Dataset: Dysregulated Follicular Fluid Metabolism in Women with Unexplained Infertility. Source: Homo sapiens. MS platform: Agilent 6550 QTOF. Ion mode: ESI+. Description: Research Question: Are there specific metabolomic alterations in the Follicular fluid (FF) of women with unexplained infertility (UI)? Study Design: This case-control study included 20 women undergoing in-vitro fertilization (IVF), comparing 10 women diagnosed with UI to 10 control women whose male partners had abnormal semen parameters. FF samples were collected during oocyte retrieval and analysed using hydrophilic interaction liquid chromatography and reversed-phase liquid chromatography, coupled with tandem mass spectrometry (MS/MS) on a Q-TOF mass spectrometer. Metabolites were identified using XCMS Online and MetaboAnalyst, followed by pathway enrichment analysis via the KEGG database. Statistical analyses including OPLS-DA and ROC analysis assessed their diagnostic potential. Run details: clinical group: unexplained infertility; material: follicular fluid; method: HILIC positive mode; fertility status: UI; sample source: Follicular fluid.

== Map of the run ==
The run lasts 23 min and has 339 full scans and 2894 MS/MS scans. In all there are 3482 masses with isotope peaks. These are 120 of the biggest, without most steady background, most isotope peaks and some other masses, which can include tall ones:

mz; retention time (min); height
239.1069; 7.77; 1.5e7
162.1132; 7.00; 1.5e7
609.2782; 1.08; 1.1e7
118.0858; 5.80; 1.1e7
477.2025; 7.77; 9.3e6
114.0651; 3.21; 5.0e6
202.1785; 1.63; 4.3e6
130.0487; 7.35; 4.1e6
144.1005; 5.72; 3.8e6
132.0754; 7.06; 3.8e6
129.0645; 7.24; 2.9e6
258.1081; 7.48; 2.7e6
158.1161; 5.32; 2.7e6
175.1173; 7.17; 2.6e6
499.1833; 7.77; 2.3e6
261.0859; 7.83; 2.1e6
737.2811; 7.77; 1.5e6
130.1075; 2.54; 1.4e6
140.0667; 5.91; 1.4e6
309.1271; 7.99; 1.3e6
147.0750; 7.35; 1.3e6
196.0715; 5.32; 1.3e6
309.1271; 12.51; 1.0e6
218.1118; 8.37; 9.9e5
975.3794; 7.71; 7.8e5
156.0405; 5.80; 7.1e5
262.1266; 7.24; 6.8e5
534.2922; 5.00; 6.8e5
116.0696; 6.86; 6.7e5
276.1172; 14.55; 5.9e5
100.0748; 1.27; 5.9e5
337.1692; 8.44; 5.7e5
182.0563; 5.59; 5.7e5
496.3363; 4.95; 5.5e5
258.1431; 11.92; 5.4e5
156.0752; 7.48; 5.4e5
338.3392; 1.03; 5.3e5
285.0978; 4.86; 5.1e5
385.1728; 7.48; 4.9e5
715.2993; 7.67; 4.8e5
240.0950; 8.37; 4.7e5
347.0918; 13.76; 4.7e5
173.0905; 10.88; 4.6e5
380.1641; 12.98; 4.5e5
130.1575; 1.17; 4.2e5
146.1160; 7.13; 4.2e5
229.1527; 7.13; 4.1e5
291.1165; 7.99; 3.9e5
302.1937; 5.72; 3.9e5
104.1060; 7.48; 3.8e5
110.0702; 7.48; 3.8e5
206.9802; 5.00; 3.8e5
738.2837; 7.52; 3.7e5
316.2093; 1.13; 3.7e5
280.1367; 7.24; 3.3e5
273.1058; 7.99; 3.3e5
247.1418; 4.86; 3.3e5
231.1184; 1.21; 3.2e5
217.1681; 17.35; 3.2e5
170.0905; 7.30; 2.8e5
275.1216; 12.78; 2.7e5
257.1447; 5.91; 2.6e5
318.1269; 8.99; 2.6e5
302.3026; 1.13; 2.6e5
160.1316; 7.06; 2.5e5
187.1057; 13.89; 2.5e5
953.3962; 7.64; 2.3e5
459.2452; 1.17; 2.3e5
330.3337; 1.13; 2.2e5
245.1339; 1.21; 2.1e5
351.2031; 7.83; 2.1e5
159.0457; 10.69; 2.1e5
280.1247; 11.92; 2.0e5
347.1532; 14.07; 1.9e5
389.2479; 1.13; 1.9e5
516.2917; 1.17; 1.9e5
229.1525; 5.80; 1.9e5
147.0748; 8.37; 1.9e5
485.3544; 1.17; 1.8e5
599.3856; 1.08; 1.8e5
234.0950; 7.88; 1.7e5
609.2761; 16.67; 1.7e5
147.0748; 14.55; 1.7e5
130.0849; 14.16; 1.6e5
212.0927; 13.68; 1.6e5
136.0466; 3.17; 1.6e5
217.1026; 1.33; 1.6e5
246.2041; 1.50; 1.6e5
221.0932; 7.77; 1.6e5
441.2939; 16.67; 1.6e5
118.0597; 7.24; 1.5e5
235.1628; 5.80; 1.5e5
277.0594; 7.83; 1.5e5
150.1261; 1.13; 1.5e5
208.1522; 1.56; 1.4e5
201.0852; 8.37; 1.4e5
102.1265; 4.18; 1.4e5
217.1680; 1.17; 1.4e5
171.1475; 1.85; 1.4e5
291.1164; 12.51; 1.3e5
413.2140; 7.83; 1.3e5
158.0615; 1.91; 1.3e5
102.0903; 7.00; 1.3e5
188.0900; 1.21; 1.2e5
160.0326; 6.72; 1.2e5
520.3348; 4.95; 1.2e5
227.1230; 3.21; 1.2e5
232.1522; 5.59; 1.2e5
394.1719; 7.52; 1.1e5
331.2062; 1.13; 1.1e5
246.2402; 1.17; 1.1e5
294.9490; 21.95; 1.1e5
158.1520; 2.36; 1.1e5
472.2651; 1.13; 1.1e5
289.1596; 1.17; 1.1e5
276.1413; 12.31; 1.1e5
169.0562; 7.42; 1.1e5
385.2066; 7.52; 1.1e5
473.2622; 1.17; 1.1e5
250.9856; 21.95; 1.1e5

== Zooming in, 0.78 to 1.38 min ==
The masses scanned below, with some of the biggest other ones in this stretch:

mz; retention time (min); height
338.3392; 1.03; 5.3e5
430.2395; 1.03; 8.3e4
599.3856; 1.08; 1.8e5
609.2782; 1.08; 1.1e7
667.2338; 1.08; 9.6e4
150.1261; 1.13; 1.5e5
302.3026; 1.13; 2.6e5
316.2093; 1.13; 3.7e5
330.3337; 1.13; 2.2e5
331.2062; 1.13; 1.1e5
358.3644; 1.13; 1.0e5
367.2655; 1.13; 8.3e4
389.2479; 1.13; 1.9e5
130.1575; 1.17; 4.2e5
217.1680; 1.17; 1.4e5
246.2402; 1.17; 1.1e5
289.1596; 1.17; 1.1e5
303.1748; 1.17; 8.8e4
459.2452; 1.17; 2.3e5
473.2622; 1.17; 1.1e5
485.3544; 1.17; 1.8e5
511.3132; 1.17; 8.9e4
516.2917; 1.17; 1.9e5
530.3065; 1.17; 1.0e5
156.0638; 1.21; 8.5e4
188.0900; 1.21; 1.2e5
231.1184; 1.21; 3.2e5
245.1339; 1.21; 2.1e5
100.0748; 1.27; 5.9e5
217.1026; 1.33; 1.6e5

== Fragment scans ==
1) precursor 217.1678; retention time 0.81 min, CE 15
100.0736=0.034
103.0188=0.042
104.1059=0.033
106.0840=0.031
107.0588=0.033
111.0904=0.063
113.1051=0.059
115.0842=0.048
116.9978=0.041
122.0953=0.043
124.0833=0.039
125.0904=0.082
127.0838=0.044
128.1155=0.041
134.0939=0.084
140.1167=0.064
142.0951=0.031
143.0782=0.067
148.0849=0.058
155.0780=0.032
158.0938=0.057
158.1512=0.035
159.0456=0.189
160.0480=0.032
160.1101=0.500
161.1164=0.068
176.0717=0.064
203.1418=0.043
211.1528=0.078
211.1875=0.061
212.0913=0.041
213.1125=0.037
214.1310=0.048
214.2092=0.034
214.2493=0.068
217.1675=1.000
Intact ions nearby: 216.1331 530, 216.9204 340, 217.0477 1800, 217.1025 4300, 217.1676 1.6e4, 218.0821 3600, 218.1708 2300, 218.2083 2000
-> Losses from the precursor: C3H9N to 158.0938. Small ions: 160.1101 C11H14N+, 122.0953 C8H12N+, 111.0904 C6H11N2+, 107.0588 C6H7N2+.

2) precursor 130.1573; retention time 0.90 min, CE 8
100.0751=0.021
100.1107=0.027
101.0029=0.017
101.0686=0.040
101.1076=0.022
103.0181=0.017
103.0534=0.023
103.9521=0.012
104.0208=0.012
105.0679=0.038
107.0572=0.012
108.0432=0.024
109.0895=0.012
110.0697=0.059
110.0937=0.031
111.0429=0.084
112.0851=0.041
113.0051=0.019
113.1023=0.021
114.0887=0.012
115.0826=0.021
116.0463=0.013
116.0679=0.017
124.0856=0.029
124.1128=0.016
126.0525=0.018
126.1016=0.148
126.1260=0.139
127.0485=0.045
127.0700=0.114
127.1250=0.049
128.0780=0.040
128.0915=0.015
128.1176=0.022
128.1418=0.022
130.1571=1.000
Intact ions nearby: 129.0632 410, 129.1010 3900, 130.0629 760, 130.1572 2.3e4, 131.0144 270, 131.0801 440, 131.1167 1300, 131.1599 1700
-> Small ions: 128.1418 C8H18N+, 100.1107 C6H14N+.

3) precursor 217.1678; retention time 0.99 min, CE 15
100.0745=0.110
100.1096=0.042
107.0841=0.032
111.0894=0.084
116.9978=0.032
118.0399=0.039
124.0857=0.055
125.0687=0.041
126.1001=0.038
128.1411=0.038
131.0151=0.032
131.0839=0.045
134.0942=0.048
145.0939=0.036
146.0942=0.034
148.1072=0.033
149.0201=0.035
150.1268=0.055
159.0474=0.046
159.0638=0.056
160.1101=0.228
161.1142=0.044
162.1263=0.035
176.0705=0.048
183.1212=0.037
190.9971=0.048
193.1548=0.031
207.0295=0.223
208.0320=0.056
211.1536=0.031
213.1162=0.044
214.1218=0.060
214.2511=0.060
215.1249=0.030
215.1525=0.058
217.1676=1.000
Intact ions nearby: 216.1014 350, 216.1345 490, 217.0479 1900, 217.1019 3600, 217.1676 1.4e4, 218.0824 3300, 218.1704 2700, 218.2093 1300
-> Small ions: 162.1263 C11H16N+, 160.1101 C11H14N+, 150.1268 C10H16N+, 131.0839 C10H11+, 107.0841 C8H11+.

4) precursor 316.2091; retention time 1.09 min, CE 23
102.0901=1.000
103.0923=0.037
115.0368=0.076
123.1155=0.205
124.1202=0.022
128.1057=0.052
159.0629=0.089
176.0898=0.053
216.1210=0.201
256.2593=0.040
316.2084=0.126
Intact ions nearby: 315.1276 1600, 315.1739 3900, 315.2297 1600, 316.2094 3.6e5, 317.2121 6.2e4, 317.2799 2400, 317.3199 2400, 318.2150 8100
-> [M+H]+ of C16H29NO5; best candidate, uncertain: COC(=O)CCC(=O)OCCN1C(C)(C)CC(O)CC1(C)C. (p = 0.60).
Assigned peaks:
- 102.0901 = C5H12NO+
- 123.1155 = C9H15+
- 128.1057 = C7H14NO+
- 176.0898 = C7H14NO4+
- 216.1210 = C10H18NO4+
- 316.2084 = C16H30NO5+ precursor
Structure candidates for C16H29NO5 [M+H]+, most likely first:
- COC(=O)CCC(=O)OCCN1C(C)(C)CC(O)CC1(C)C (60%)
- C=C(CC(=O)OC)OOCCN1C(C)(C)CC(O)CC1(C)C (7%)
- COC(=O)CCC(=O)OCCN1C(C)(C)CCC(O)C1(C)C (5%)
- not listed (28%)

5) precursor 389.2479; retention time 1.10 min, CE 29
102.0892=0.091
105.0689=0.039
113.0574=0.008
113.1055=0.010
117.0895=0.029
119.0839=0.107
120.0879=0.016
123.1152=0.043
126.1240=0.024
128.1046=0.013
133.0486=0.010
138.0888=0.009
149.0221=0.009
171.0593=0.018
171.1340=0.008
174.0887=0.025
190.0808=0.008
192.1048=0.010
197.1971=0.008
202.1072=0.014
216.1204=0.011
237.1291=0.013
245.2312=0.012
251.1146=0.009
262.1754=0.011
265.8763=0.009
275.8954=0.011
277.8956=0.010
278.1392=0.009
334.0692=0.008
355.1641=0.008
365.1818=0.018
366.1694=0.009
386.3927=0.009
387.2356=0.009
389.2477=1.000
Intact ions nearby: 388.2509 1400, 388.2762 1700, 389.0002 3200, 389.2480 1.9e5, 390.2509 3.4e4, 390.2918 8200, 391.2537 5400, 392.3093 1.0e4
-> Small ions: 123.1152 C9H15+, 119.0839 C9H11+, 113.1055 C6H13N2+, 105.0689 C8H9+.

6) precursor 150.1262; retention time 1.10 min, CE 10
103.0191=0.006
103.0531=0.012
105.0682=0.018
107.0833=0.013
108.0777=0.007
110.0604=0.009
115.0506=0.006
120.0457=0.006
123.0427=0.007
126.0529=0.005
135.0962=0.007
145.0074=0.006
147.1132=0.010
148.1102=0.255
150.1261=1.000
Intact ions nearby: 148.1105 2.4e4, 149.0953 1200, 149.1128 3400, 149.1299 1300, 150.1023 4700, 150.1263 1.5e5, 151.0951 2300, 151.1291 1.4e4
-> Composition C10H16N+; not identified further. A better scan would help confirm this.

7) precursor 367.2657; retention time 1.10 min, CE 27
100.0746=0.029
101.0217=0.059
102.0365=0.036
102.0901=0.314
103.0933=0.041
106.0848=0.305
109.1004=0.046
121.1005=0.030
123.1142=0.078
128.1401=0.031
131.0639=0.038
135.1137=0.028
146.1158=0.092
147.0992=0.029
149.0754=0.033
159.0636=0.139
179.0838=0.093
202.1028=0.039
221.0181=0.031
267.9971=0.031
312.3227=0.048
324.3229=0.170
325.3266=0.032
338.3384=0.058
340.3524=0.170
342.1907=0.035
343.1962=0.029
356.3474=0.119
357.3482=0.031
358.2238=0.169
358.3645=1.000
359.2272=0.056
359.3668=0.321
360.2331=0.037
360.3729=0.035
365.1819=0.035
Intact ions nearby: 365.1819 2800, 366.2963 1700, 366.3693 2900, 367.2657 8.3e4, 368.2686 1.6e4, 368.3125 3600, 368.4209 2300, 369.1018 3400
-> Small ions: 106.0848 C4H12NO2+, 101.0217 C4H5O3+.

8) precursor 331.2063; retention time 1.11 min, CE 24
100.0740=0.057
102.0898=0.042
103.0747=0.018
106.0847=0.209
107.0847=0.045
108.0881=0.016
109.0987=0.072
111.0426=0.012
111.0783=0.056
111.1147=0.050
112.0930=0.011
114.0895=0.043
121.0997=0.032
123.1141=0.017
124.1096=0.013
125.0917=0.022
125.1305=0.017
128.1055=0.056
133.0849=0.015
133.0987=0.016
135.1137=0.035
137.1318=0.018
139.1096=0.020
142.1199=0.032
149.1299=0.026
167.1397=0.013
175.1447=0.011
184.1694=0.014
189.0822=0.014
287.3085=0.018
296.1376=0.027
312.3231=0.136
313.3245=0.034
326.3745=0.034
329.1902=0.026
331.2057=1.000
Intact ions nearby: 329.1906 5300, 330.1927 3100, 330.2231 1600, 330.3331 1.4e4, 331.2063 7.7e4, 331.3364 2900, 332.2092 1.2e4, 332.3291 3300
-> Small ions: 137.1318 C10H17+, 125.1305 C9H17+, 121.0997 C9H13+, 107.0847 C8H11+, 106.0847 C4H12NO2+, 103.0747 C5H11O2+.

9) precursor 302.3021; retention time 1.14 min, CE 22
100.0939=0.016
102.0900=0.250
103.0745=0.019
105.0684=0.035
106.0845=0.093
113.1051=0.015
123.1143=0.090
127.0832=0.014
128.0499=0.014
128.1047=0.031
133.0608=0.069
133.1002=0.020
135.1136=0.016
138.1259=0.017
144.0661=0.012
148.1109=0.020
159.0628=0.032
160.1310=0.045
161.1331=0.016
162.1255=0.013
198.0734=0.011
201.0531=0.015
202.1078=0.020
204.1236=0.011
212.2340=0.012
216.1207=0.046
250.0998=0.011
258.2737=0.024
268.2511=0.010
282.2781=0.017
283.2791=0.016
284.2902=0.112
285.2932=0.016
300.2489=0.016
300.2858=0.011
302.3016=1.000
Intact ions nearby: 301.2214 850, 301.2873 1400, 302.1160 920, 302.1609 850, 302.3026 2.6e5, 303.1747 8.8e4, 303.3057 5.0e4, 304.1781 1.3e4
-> Composition C18H40NO2+; not identified further.

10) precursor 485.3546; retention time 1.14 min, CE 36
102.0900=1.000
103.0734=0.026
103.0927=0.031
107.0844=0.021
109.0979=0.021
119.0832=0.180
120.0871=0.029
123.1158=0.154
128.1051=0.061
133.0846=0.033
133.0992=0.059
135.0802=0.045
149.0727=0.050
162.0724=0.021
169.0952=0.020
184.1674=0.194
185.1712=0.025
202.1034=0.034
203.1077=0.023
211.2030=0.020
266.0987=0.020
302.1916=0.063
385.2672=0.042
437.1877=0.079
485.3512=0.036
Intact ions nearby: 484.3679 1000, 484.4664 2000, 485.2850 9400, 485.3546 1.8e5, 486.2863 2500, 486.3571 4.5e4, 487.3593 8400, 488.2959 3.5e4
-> [M+H]+ of C26H48N2O6; a weak lead is CC1(C)CC(OC(=O)CCC(=O)OC2CC(C)(C)N(CCO)C(C)(C)C2)CC(C)(C)N1CCO or something close to it. (p = 0.52).
Assigned peaks:
- 102.0900 = C5H12NO+
- 123.1158 = C9H15+
- 128.1051 = C7H14NO+
- 133.0992 = C10H13+
- 135.0802 = C9H11O+
- 184.1674 = C11H22NO+
- 385.2672 = C20H37N2O5+
- 485.3512 = C26H49N2O6+ precursor
Structure candidates for C26H48N2O6 [M+H]+, most likely first:
- CC1(C)CC(OC(=O)CCC(=O)OC2CC(C)(C)N(CCO)C(C)(C)C2)CC(C)(C)N1CCO (39%)
- CCON1C(C)(C)CC(OC(=O)CCC(=O)OC2CC(C)(C)N(OCC)C(C)(C)C2)CC1(C)C (4%)
- not listed (57%)

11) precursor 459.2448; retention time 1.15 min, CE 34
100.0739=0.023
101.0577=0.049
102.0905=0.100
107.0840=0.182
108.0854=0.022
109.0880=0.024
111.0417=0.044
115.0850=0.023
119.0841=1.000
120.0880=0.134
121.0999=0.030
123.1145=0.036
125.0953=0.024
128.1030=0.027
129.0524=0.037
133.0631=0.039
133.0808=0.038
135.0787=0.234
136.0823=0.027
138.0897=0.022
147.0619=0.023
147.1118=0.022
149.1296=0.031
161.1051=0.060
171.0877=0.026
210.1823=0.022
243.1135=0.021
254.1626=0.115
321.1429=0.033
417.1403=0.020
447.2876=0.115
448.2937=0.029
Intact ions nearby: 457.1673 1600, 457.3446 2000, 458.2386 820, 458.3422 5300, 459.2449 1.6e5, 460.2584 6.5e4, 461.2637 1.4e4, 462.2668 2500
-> Small ions: 161.1051 C10H13N2+, 119.0841 C9H11+, 107.0840 C8H11+.

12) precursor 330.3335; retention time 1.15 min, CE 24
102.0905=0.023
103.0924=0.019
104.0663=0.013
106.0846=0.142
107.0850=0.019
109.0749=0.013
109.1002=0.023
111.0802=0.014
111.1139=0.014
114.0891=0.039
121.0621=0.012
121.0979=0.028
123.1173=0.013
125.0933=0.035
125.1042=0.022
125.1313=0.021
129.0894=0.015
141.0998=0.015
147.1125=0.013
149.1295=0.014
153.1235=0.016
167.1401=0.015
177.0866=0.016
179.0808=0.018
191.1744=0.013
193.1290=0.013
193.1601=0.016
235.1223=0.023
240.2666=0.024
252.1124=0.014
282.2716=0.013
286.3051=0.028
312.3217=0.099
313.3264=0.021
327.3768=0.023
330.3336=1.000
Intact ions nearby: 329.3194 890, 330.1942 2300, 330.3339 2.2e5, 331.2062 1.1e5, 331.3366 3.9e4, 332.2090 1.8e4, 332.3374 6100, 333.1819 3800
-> Best ion formula, uncertain: C20H44NO2+.

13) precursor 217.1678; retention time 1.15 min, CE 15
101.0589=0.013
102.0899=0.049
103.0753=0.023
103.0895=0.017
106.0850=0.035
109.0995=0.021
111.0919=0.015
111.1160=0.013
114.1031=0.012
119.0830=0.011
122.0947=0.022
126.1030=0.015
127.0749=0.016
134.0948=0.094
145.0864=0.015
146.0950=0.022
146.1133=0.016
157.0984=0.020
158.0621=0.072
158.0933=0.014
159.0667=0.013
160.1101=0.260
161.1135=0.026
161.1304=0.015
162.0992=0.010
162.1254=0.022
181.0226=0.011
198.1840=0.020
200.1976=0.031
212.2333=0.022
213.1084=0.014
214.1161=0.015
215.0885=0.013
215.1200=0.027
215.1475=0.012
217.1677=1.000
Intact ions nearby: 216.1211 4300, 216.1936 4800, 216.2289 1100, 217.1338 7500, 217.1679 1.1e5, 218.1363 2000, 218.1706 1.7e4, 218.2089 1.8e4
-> Best ion formula, uncertain: C14H21N2+. (p = 0.58).
Assigned peaks:
- 109.0995 = C8H13+
- 111.1160 = C8H15+
- 122.0947 = C8H12N+ (C6H9N lost)
- 134.0948 = C9H12N+ (C5H9N lost)
- 146.0950 = C10H12N+ (C4H9N lost)
- 160.1101 = C11H14N+ (C3H7N lost)
- 161.1304 = C12H17+ (C2H4N2 lost)
- 217.1677 = C14H21N2+ precursor

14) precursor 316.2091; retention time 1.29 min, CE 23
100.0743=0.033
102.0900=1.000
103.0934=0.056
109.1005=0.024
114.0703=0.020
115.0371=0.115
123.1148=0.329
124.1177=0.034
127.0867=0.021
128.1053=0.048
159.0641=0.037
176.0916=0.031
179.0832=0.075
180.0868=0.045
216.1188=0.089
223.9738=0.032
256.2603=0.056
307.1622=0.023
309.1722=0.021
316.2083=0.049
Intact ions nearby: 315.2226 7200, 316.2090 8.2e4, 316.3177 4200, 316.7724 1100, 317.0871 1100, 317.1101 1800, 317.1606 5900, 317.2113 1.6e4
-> Best ion formula, uncertain: C16H30NO5+. A better scan would help confirm this. (p = 0.80).
Assigned peaks:
- 102.0900 = C5H12NO+
- 115.0371 = C5H7O3+
- 128.1053 = C7H14NO+
- 316.2083 = C16H30NO5+ precursor
Structure candidates for C16H29NO5 [M+H]+, most likely first:
- COC(=O)CCC(=O)OCCN1C(C)(C)CC(O)CC1(C)C (22%)
- C=C(CC(=O)OC)OOCCN1C(C)(C)CC(O)CC1(C)C (4%)
- not listed (74%)

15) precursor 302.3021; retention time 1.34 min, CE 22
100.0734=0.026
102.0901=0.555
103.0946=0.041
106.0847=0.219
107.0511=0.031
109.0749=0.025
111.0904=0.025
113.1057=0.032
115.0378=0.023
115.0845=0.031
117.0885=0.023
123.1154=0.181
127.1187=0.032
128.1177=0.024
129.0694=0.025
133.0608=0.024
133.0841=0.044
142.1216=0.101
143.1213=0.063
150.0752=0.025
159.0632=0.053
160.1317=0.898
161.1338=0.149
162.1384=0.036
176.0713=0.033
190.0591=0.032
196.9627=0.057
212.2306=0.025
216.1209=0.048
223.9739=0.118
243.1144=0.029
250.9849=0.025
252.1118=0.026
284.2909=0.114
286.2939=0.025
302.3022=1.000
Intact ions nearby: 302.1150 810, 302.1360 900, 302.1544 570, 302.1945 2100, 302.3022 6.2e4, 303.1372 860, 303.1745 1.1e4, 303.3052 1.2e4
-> Composition C18H40NO2+; not identified further. A better scan would help confirm this. (p = 0.98).
Assigned peaks:
- 123.1154 = C9H15+
- 160.1317 = C8H18NO2+
- 284.2909 = C18H38NO+ (H2O lost)
- 302.3022 = C18H40NO2+ precursor

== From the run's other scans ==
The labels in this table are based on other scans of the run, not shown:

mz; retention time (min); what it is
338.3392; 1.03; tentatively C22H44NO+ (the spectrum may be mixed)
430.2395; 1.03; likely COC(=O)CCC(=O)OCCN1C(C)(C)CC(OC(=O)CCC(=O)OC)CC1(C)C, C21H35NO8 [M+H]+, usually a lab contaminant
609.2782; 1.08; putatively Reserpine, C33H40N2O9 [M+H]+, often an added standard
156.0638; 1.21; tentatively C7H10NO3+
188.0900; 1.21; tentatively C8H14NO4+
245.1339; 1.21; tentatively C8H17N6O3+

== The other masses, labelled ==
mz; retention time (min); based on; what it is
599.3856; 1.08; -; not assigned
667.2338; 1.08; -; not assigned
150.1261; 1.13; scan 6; probably C10H16N+
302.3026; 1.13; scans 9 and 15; probably C18H40NO2+
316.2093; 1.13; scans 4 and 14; tentatively COC(=O)CCC(=O)OCCN1C(C)(C)CC(O)CC1(C)C, C16H29NO5 [M+H]+, usually a lab contaminant
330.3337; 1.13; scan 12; tentatively C20H44NO2+
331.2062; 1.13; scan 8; not assigned
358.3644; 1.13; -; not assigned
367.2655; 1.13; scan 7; not assigned
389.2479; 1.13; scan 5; not assigned
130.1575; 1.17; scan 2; not assigned
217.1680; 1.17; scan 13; tentatively C14H21N2+
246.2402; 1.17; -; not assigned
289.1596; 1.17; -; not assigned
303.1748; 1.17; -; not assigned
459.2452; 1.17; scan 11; not assigned
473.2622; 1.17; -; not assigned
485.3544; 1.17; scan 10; tentatively CC1(C)CC(OC(=O)CCC(=O)OC2CC(C)(C)N(CCO)C(C)(C)C2)CC(C)(C)N1CCO or an isomer, C26H48N2O6 [M+H]+, usually a lab contaminant
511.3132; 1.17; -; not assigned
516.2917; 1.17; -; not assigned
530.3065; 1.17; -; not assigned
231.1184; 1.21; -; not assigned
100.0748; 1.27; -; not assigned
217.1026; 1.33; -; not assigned